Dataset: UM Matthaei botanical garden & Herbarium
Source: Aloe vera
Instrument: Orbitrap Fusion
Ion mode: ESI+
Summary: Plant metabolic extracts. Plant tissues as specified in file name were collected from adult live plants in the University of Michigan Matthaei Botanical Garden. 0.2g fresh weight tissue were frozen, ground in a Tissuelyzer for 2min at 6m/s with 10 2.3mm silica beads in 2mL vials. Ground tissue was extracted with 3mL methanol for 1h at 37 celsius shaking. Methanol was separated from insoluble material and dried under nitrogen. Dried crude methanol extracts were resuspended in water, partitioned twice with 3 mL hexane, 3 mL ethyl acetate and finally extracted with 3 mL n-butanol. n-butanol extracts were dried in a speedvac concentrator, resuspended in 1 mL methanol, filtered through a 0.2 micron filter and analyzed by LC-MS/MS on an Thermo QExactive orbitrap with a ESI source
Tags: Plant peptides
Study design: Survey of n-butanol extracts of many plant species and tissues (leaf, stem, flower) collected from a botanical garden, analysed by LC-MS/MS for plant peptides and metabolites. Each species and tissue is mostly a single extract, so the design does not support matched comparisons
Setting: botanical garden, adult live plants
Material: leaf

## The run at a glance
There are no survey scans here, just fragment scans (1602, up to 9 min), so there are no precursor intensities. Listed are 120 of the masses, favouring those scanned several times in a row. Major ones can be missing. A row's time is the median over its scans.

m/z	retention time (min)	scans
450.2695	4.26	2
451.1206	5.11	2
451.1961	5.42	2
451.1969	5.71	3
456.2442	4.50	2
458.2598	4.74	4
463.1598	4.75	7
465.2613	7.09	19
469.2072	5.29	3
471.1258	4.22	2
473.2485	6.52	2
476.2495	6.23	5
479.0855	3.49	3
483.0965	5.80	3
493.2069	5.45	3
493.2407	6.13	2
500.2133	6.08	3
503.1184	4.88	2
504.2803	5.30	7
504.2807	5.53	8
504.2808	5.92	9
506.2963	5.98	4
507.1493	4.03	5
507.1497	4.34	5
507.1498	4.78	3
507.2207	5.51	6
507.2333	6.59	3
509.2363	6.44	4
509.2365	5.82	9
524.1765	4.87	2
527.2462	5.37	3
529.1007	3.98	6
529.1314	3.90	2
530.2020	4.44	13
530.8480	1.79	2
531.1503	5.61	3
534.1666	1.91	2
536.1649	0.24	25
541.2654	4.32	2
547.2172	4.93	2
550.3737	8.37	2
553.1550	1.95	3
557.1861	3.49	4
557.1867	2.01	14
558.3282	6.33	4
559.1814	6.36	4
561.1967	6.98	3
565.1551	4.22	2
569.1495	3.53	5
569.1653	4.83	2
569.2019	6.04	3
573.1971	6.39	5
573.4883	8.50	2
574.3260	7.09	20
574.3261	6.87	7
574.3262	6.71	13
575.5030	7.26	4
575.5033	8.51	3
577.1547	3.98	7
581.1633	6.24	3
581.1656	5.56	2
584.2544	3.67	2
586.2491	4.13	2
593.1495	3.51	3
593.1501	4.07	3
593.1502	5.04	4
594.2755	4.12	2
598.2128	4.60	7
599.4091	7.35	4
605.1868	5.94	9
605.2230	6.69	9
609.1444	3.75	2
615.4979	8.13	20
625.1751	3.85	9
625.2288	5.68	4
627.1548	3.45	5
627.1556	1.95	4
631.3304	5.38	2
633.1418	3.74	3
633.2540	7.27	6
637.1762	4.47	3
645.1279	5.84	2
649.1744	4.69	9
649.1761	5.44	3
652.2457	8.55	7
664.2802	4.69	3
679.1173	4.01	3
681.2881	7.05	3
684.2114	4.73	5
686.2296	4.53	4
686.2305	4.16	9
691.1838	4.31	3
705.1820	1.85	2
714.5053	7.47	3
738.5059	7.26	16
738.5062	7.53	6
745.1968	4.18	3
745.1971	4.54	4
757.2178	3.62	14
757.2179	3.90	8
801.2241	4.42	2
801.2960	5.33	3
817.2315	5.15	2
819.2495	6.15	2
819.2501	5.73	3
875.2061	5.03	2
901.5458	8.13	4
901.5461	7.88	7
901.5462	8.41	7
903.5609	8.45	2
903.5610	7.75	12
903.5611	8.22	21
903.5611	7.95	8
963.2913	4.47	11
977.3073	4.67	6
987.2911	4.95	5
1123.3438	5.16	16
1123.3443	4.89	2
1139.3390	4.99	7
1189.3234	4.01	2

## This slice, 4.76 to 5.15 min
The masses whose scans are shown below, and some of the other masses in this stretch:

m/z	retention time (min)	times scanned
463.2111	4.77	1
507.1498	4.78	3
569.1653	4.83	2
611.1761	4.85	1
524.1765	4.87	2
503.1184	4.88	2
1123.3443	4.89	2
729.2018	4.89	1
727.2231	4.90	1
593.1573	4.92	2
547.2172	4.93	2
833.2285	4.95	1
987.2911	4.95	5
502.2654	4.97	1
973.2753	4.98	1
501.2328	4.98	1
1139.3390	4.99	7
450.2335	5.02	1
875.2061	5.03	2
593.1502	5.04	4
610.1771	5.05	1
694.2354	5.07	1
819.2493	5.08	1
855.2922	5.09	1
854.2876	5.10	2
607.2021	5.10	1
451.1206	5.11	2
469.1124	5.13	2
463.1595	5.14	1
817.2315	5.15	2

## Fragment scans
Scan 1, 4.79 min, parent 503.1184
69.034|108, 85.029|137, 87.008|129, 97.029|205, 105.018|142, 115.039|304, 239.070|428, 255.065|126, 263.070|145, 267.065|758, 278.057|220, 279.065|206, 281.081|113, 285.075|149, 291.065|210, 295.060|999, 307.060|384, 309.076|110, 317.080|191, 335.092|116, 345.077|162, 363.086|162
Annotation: Ion formula C24H23O12+; adduct and structure open. Confidence 1.00.
Peaks: m/z 363.086 C21H15O6+ | m/z 345.077 C21H13O5+ | m/z 335.092 C20H15O5+ | m/z 317.080 C20H13O4+ | m/z 309.076 C18H13O5+ | m/z 307.060 C18H11O5+ | m/z 295.060 C17H11O5+ | m/z 291.065 C18H11O4+ | m/z 285.075 C16H13O5+ | m/z 281.081 C17H13O4+ | m/z 279.065 C17H11O4+ | m/z 278.057 C17H10O4+• | m/z 267.065 C16H11O4+ | m/z 263.070 C17H11O3+ | m/z 255.065 C15H11O4+ | m/z 239.070 C15H11O3+ | m/z 115.039 C5H7O3+ | m/z 105.018 C3H5O4+ | m/z 97.029 C5H5O2+ | m/z 87.008 C3H3O3+ | m/z 85.029 C4H5O2+ | m/z 69.034 C4H5O+

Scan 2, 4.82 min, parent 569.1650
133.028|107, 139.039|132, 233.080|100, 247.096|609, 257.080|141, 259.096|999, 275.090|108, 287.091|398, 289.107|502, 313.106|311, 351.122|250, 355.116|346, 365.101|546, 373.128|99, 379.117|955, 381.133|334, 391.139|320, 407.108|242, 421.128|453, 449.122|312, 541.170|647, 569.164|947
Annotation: Ion formula probably C29H29O12+. Confidence 0.79.
Peaks: m/z 569.164 C29H29O12+ precursor | m/z 541.170 C28H29O11+ loss of CO | m/z 449.122 C25H21O8+ | m/z 421.128 C24H21O7+ | m/z 391.139 C20H23O8+ | m/z 381.133 C22H21O6+ | m/z 379.117 C22H19O6+ | m/z 373.128 C20H21O7+ | m/z 365.101 C21H17O6+ | m/z 351.122 C21H19O5+ | m/z 313.106 C18H17O5+ | m/z 289.107 C16H17O5+ | m/z 287.091 C16H15O5+ | m/z 275.090 C15H15O5+ | m/z 259.096 C15H15O4+ | m/z 257.080 C15H13O4+ | m/z 247.096 C14H15O4+ | m/z 233.080 C13H13O4+ | m/z 139.039 C7H7O3+ | m/z 133.028 C8H5O2+

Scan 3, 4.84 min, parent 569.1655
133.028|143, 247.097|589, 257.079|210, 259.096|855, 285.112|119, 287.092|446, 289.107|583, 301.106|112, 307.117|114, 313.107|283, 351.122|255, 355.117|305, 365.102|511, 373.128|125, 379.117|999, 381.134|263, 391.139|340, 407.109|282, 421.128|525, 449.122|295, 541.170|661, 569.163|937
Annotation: Ion formula probably C29H29O12+. Confidence 0.79.
Peaks: m/z 569.163 C29H29O12+ precursor | m/z 541.170 C28H29O11+ loss of CO | m/z 449.122 C25H21O8+ | m/z 421.128 C24H21O7+ | m/z 391.139 C20H23O8+ | m/z 381.134 C22H21O6+ | m/z 379.117 C22H19O6+ | m/z 373.128 C20H21O7+ | m/z 365.102 C21H17O6+ | m/z 355.117 C20H19O6+ | m/z 351.122 C21H19O5+ | m/z 313.107 C18H17O5+ | m/z 307.117 C16H19O6+ | m/z 301.106 C17H17O5+ | m/z 289.107 C16H17O5+ | m/z 287.092 C16H15O5+ | m/z 285.112 C17H17O4+ | m/z 259.096 C15H15O4+ | m/z 247.097 C14H15O4+ | m/z 133.028 C8H5O2+

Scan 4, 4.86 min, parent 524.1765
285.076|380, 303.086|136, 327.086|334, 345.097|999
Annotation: C24H30NO12+; most likely C24H26O12 as [M+NH4]+. No structure assigned. Confidence 0.99. Likely class: Organooxygen compounds.
Peaks: m/z 345.097 C18H17O7+ | m/z 327.086 C18H15O6+ | m/z 303.086 C16H15O6+ | m/z 285.076 C16H13O5+

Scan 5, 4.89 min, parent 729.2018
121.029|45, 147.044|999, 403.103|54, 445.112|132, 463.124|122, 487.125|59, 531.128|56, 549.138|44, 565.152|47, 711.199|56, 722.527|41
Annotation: C35H37O17+; most likely C35H36O17 as [M+H]+. No structure assigned. Confidence 0.93.
Peaks: m/z 565.152 C33H25O9+ | m/z 549.138 C29H25O11+ | m/z 531.128 C29H23O10+ | m/z 487.125 C24H23O11+ | m/z 463.124 C22H23O11+ | m/z 445.112 C22H21O10+ | m/z 403.103 C20H19O9+ | m/z 147.044 C9H7O2+ | m/z 121.029 C7H5O2+

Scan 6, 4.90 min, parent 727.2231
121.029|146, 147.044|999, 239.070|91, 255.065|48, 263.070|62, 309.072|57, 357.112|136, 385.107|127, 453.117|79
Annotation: C36H39O16+; most likely C36H38O16 as [M+H]+. No structure assigned. Confidence 0.72.
Peaks: m/z 453.117 C24H21O9+ | m/z 385.107 C24H17O5+ | m/z 357.112 C23H17O4+ | m/z 263.070 C17H11O3+ | m/z 255.065 C15H11O4+ | m/z 239.070 C15H11O3+ | m/z 147.044 C9H7O2+ | m/z 121.029 C7H5O2+

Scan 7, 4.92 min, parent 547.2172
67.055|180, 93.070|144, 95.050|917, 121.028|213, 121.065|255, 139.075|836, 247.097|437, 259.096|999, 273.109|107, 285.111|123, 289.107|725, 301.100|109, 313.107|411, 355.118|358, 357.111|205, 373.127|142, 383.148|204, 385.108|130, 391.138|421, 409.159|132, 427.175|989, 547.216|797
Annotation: Ion formula probably C28H35O11+. Confidence 0.51.
Peaks: m/z 547.216 C28H35O11+ precursor | m/z 427.175 C24H27O7+ | m/z 391.138 C20H23O8+ | m/z 383.148 C22H23O6+ | m/z 373.127 C20H21O7+ | m/z 355.118 C20H19O6+ | m/z 313.107 C18H17O5+ | m/z 289.107 C16H17O5+ | m/z 285.111 C17H17O4+ | m/z 259.096 C15H15O4+ | m/z 247.097 C14H15O4+ | m/z 139.075 C8H11O2+ | m/z 121.065 C8H9O+ | m/z 121.028 C7H5O2+ | m/z 95.050 C6H7O+ | m/z 93.070 C7H9+ | m/z 67.055 C5H7+

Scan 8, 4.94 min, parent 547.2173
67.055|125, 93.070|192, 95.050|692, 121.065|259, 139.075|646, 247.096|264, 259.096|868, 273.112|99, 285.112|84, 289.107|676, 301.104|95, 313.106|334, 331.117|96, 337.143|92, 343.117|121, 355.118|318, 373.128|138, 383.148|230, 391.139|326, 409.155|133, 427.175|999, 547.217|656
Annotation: Ion formula probably C28H35O11+. Confidence 0.51.
Peaks: m/z 547.217 C28H35O11+ precursor | m/z 427.175 C24H27O7+ | m/z 391.139 C20H23O8+ | m/z 383.148 C22H23O6+ | m/z 373.128 C20H21O7+ | m/z 355.118 C20H19O6+ | m/z 343.117 C19H19O6+ | m/z 337.143 C21H21O4+ | m/z 331.117 C18H19O6+ | m/z 313.106 C18H17O5+ | m/z 289.107 C16H17O5+ | m/z 285.112 C17H17O4+ | m/z 273.112 C16H17O4+ | m/z 259.096 C15H15O4+ | m/z 247.096 C14H15O4+ | m/z 139.075 C8H11O2+ | m/z 121.065 C8H9O+ | m/z 95.050 C6H7O+ | m/z 93.070 C7H9+ | m/z 67.055 C5H7+

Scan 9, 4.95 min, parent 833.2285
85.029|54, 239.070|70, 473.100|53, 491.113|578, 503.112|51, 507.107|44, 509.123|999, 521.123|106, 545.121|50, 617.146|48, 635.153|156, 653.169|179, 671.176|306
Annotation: C42H41O18+; most likely C42H40O18 as [M+H]+. No structure assigned. Confidence 0.99. Likely class: Anthracenes.
Peaks: m/z 671.176 C36H31O13+ | m/z 635.153 C36H27O11+ | m/z 521.123 C31H21O8+ | m/z 509.123 C30H21O8+ | m/z 507.107 C30H19O8+ | m/z 503.112 C31H19O7+ | m/z 491.113 C30H19O7+ | m/z 473.100 C30H17O6+ | m/z 239.070 C15H11O3+ | m/z 85.029 C4H5O2+

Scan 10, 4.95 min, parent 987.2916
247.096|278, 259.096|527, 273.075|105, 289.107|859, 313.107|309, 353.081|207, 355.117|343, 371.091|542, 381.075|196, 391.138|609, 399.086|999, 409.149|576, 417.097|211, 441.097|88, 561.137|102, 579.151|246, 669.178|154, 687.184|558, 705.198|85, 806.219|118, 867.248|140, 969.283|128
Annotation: Ion formula probably C50H51O21+. Confidence 0.65.
Peaks: m/z 969.283 C50H49O20+ loss of H2O | m/z 867.248 C46H43O17+ | m/z 806.219 C44H38O15+• | m/z 705.198 C40H33O12+ | m/z 687.184 C40H31O11+ | m/z 669.178 C40H29O10+ | m/z 579.151 C30H27O12+ | m/z 561.137 C30H25O11+ | m/z 441.097 C26H17O7+ | m/z 417.097 C24H17O7+ | m/z 409.149 C20H25O9+ | m/z 399.086 C24H15O6+ | m/z 391.138 C20H23O8+ | m/z 381.075 C24H13O5+ | m/z 371.091 C23H15O5+ | m/z 355.117 C20H19O6+ | m/z 353.081 C23H13O4+ | m/z 313.107 C18H17O5+ | m/z 289.107 C16H17O5+ | m/z 273.075 C15H13O5+ | m/z 259.096 C15H15O4+ | m/z 247.096 C14H15O4+

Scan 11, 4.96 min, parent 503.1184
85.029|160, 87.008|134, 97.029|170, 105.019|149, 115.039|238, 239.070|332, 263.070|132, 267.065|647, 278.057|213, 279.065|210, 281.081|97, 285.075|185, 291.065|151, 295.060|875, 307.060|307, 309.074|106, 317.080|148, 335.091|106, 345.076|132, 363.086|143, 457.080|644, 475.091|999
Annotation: C24H23O12+; most likely C24H22O12 as [M+H]+. No structure assigned. Confidence 0.95.
Peaks: m/z 363.086 C21H15O6+ | m/z 345.076 C21H13O5+ | m/z 335.091 C20H15O5+ | m/z 317.080 C20H13O4+ | m/z 309.074 C18H13O5+ | m/z 307.060 C18H11O5+ | m/z 295.060 C17H11O5+ | m/z 291.065 C18H11O4+ | m/z 285.075 C16H13O5+ | m/z 281.081 C17H13O4+ | m/z 279.065 C17H11O4+ | m/z 278.057 C17H10O4+• | m/z 267.065 C16H11O4+ | m/z 263.070 C17H11O3+ | m/z 239.070 C15H11O3+ | m/z 115.039 C5H7O3+ | m/z 105.019 C3H5O4+ | m/z 97.029 C5H5O2+ | m/z 87.008 C3H3O3+ | m/z 85.029 C4H5O2+

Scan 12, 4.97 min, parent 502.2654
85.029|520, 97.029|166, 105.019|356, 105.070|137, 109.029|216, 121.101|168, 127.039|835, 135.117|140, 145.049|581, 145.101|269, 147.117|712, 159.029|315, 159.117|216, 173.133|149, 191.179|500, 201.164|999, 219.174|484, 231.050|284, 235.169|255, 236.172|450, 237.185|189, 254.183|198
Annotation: C24H40NO10+; most likely C24H36O10 as [M+NH4]+. No structure assigned. Confidence 0.98.
Peaks: m/z 237.185 C15H25O2+ | m/z 235.169 C15H23O2+ | m/z 231.050 C9H11O7+ | m/z 219.174 C15H23O+ | m/z 201.164 C15H21+ | m/z 191.179 C14H23+ | m/z 173.133 C13H17+ | m/z 159.117 C12H15+ | m/z 159.029 C6H7O5+ | m/z 147.117 C11H15+ | m/z 145.101 C11H13+ | m/z 145.049 C6H9O4+ | m/z 135.117 C10H15+ | m/z 127.039 C6H7O3+ | m/z 121.101 C9H13+ | m/z 109.029 C6H5O2+ | m/z 105.070 C8H9+ | m/z 105.019 C3H5O4+ | m/z 97.029 C5H5O2+ | m/z 85.029 C4H5O2+

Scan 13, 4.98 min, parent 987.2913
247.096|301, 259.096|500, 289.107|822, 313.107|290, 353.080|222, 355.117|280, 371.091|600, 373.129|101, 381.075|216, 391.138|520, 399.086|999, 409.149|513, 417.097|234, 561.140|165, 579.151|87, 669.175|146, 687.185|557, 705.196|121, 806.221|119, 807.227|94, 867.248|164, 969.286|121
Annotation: Ion formula probably C50H51O21+. Confidence 0.65.
Peaks: m/z 969.286 C50H49O20+ loss of H2O | m/z 867.248 C46H43O17+ | m/z 807.227 C44H39O15+ | m/z 806.221 C44H38O15+• | m/z 705.196 C40H33O12+ | m/z 687.185 C40H31O11+ | m/z 669.175 C40H29O10+ | m/z 579.151 C30H27O12+ | m/z 561.140 C30H25O11+ | m/z 417.097 C24H17O7+ | m/z 409.149 C20H25O9+ | m/z 399.086 C24H15O6+ | m/z 391.138 C20H23O8+ | m/z 381.075 C24H13O5+ | m/z 373.129 C20H21O7+ | m/z 371.091 C23H15O5+ | m/z 355.117 C20H19O6+ | m/z 353.080 C23H13O4+ | m/z 313.107 C18H17O5+ | m/z 289.107 C16H17O5+ | m/z 259.096 C15H15O4+ | m/z 247.096 C14H15O4+

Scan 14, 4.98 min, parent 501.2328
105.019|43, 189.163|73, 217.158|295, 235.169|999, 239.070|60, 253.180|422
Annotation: Ion formula C24H37O11+; adduct and structure open. Confidence 0.98. Likely class: Prenol lipids.
Peaks: m/z 253.180 C15H25O3+ | m/z 239.070 C15H11O3+ | m/z 235.169 C15H23O2+ | m/z 217.158 C15H21O+ | m/z 189.163 C14H21+ | m/z 105.019 C3H5O4+

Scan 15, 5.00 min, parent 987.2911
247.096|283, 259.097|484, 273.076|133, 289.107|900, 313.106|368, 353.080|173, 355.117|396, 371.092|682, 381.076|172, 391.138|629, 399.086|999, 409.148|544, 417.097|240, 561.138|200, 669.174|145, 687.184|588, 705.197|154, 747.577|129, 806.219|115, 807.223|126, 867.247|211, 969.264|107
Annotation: Ion formula probably C50H51O21+. Confidence 0.65.
Peaks: m/z 867.247 C46H43O17+ | m/z 806.219 C44H38O15+• | m/z 705.197 C40H33O12+ | m/z 687.184 C40H31O11+ | m/z 669.174 C40H29O10+ | m/z 561.138 C30H25O11+ | m/z 417.097 C24H17O7+ | m/z 409.148 C20H25O9+ | m/z 399.086 C24H15O6+ | m/z 391.138 C20H23O8+ | m/z 381.076 C24H13O5+ | m/z 371.092 C23H15O5+ | m/z 355.117 C20H19O6+ | m/z 353.080 C23H13O4+ | m/z 313.106 C18H17O5+ | m/z 289.107 C16H17O5+ | m/z 273.076 C15H13O5+ | m/z 259.097 C15H15O4+ | m/z 247.096 C14H15O4+

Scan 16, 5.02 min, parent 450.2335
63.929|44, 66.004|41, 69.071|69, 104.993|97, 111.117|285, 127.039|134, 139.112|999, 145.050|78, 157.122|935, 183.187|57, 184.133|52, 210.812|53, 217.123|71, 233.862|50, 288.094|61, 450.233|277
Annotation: C20H36NO10+; most likely C20H32O10 as [M+NH4]+. No structure assigned. This scan alone may not settle the call. Confidence 0.92.
Peaks: m/z 450.233 C20H36NO10+ precursor | m/z 288.094 C8H18NO10+ | m/z 217.123 C14H17O2+ | m/z 184.133 C10H18NO2+ | m/z 157.122 C9H17O2+ | m/z 145.050 C6H9O4+ | m/z 139.112 C9H15O+ | m/z 127.039 C6H7O3+ | m/z 111.117 C8H15+ | m/z 69.071 C5H9+

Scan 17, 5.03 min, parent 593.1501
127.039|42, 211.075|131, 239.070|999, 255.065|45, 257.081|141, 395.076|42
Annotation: C27H29O15+; most likely C27H28O15 as [M+H]+. No structure assigned. Confidence 0.88.
Peaks: m/z 395.076 C21H15O8+ | m/z 257.081 C15H13O4+ | m/z 255.065 C15H11O4+ | m/z 239.070 C15H11O3+ | m/z 211.075 C14H11O2+ | m/z 127.039 C6H7O3+

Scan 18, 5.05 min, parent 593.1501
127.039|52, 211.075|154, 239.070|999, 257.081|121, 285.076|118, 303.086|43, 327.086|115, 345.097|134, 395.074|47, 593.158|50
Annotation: C27H29O15+; most likely C27H28O15 as [M+H]+. No structure assigned. Confidence 0.89.
Peaks: m/z 345.097 C18H17O7+ | m/z 327.086 C18H15O6+ | m/z 303.086 C16H15O6+ | m/z 285.076 C16H13O5+ | m/z 257.081 C15H13O4+ | m/z 239.070 C15H11O3+ | m/z 211.075 C14H11O2+ | m/z 127.039 C6H7O3+

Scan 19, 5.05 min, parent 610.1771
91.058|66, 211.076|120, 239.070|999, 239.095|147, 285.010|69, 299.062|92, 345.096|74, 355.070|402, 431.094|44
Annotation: Comes out with scan 17, and together they fit one molecule, C27H28O15, as [M+H]+ there and [M+NH4]+ here. So this ion is probably C27H32NO15+.
Peaks: m/z 355.070 C18H13NO7+• | m/z 345.096 C18H17O7+ | m/z 299.062 C9H15O11+ | m/z 285.010 C7H9O12+ | m/z 239.095 C15H13NO2+• | m/z 239.070 C15H11O3+ | m/z 211.076 C14H11O2+

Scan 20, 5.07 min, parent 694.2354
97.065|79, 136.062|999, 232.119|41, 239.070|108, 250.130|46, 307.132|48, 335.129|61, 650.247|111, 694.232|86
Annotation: Losses from the precursor: CO2 to 650.247. Small ions: 97.065 C6H9O+.

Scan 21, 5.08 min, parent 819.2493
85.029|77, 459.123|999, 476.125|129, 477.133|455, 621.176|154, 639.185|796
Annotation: C42H43O17+; most likely C42H42O17 as [M+H]+. No structure assigned. Confidence 0.71. Likely class: Anthracenes.
Peaks: m/z 639.185 C36H31O11+ | m/z 621.176 C36H29O10+ | m/z 477.133 C30H21O6+ | m/z 476.125 C30H20O6+• | m/z 459.123 C30H19O5+ | m/z 85.029 C4H5O2+

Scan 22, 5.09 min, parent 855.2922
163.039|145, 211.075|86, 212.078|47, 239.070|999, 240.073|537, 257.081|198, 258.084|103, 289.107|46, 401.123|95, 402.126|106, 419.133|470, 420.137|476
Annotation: Ion formula probably C43H48N2NaO15+. This ion alone may not settle the call. Confidence 0.70.
Peaks: m/z 289.107 C16H17O5+ | m/z 258.084 C10H14N2O6+• | m/z 257.081 C15H13O4+ | m/z 240.073 C10H12N2O5+• | m/z 239.070 C15H11O3+ | m/z 211.075 C14H11O2+ | m/z 163.039 C9H7O3+

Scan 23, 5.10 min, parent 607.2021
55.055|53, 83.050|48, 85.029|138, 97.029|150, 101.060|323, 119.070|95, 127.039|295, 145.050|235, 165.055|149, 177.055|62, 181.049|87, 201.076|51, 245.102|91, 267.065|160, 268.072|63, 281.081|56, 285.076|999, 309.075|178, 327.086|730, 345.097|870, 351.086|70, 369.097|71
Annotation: C29H35O14+; most likely C29H34O14 as [M+H]+. No structure assigned. Confidence 0.89.
Peaks: m/z 369.097 C20H17O7+ | m/z 351.086 C20H15O6+ | m/z 345.097 C18H17O7+ | m/z 327.086 C18H15O6+ | m/z 309.075 C18H13O5+ | m/z 285.076 C16H13O5+ | m/z 281.081 C17H13O4+ | m/z 267.065 C16H11O4+ | m/z 245.102 C11H17O6+ | m/z 201.076 C9H13O5+ | m/z 181.049 C9H9O4+ | m/z 177.055 C10H9O3+ | m/z 165.055 C9H9O3+ | m/z 145.050 C6H9O4+ | m/z 127.039 C6H7O3+ | m/z 119.070 C5H11O3+ | m/z 101.060 C5H9O2+ | m/z 97.029 C5H5O2+ | m/z 85.029 C4H5O2+ | m/z 83.050 C5H7O+ | m/z 55.055 C4H7+

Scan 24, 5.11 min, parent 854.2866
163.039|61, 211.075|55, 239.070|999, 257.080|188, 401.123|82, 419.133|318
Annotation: Ion formula probably C42H48NO18+. This ion alone may not settle the call. Confidence 0.52.
Peaks: m/z 419.133 C21H23O9+ | m/z 401.123 C21H21O8+ | m/z 257.080 C15H13O4+ | m/z 239.070 C15H11O3+ | m/z 211.075 C14H11O2+ | m/z 163.039 C9H7O3+

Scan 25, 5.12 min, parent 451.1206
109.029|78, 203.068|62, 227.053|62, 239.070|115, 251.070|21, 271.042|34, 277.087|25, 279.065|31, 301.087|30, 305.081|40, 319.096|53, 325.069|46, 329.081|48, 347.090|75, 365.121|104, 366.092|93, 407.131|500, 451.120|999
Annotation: Ion formula probably C19H24NaO11+. Confidence 0.51.
Peaks: m/z 451.120 C19H24NaO11+ precursor | m/z 407.131 C18H24NaO9+ loss of CO2 | m/z 366.092 C15H19NaO9+• | m/z 365.121 C16H22NaO8+ loss of C3H2O3 | m/z 279.065 C17H11O4+ | m/z 277.087 C18H13O3+ | m/z 271.042 C9H12NaO8+ | m/z 251.070 C16H11O3+ | m/z 239.070 C15H11O3+ | m/z 227.053 C8H12NaO6+ | m/z 203.068 C10H12NaO3+ | m/z 109.029 C6H5O2+

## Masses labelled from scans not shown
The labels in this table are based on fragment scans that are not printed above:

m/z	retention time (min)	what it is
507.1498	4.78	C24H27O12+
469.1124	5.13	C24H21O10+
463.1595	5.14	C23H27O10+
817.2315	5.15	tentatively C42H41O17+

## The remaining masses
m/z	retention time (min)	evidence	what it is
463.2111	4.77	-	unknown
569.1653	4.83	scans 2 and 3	tentatively C29H29O12+
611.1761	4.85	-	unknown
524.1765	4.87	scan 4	probably C24H26O12 [M+NH4]+
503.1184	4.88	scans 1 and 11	probably C24H22O12 [M+H]+
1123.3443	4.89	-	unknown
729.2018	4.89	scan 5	probably C35H36O17 [M+H]+
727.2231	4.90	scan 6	probably C36H38O16 [M+H]+
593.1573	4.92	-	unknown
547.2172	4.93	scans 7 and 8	tentatively C28H35O11+
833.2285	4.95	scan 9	probably C42H40O18 [M+H]+
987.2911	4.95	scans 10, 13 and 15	tentatively C50H51O21+
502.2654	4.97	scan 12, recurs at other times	probably C24H36O10 [M+NH4]+ (perhaps background, or a peak's tail)
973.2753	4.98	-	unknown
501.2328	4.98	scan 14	C24H37O11+
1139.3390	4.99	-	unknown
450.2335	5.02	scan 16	probably C20H32O10 [M+NH4]+
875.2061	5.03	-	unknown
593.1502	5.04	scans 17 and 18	probably C27H28O15 [M+H]+
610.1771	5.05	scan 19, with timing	probably [M+NH4]+ of the molecule that gives 593.1502 (C27H28O15)
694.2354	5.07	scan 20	unknown
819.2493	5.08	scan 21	probably C42H42O17 [M+H]+
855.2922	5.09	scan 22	tentatively C43H48N2NaO15+
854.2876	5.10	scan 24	tentatively C42H48NO18+
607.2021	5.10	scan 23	probably C29H34O14 [M+H]+
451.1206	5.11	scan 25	tentatively C19H24NaO11+

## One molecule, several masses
- At 5.04 min, 2 masses probably come from one molecule, C27H28O15: 593.1502 [M+H]+ and 610.1771 [M+NH4]+.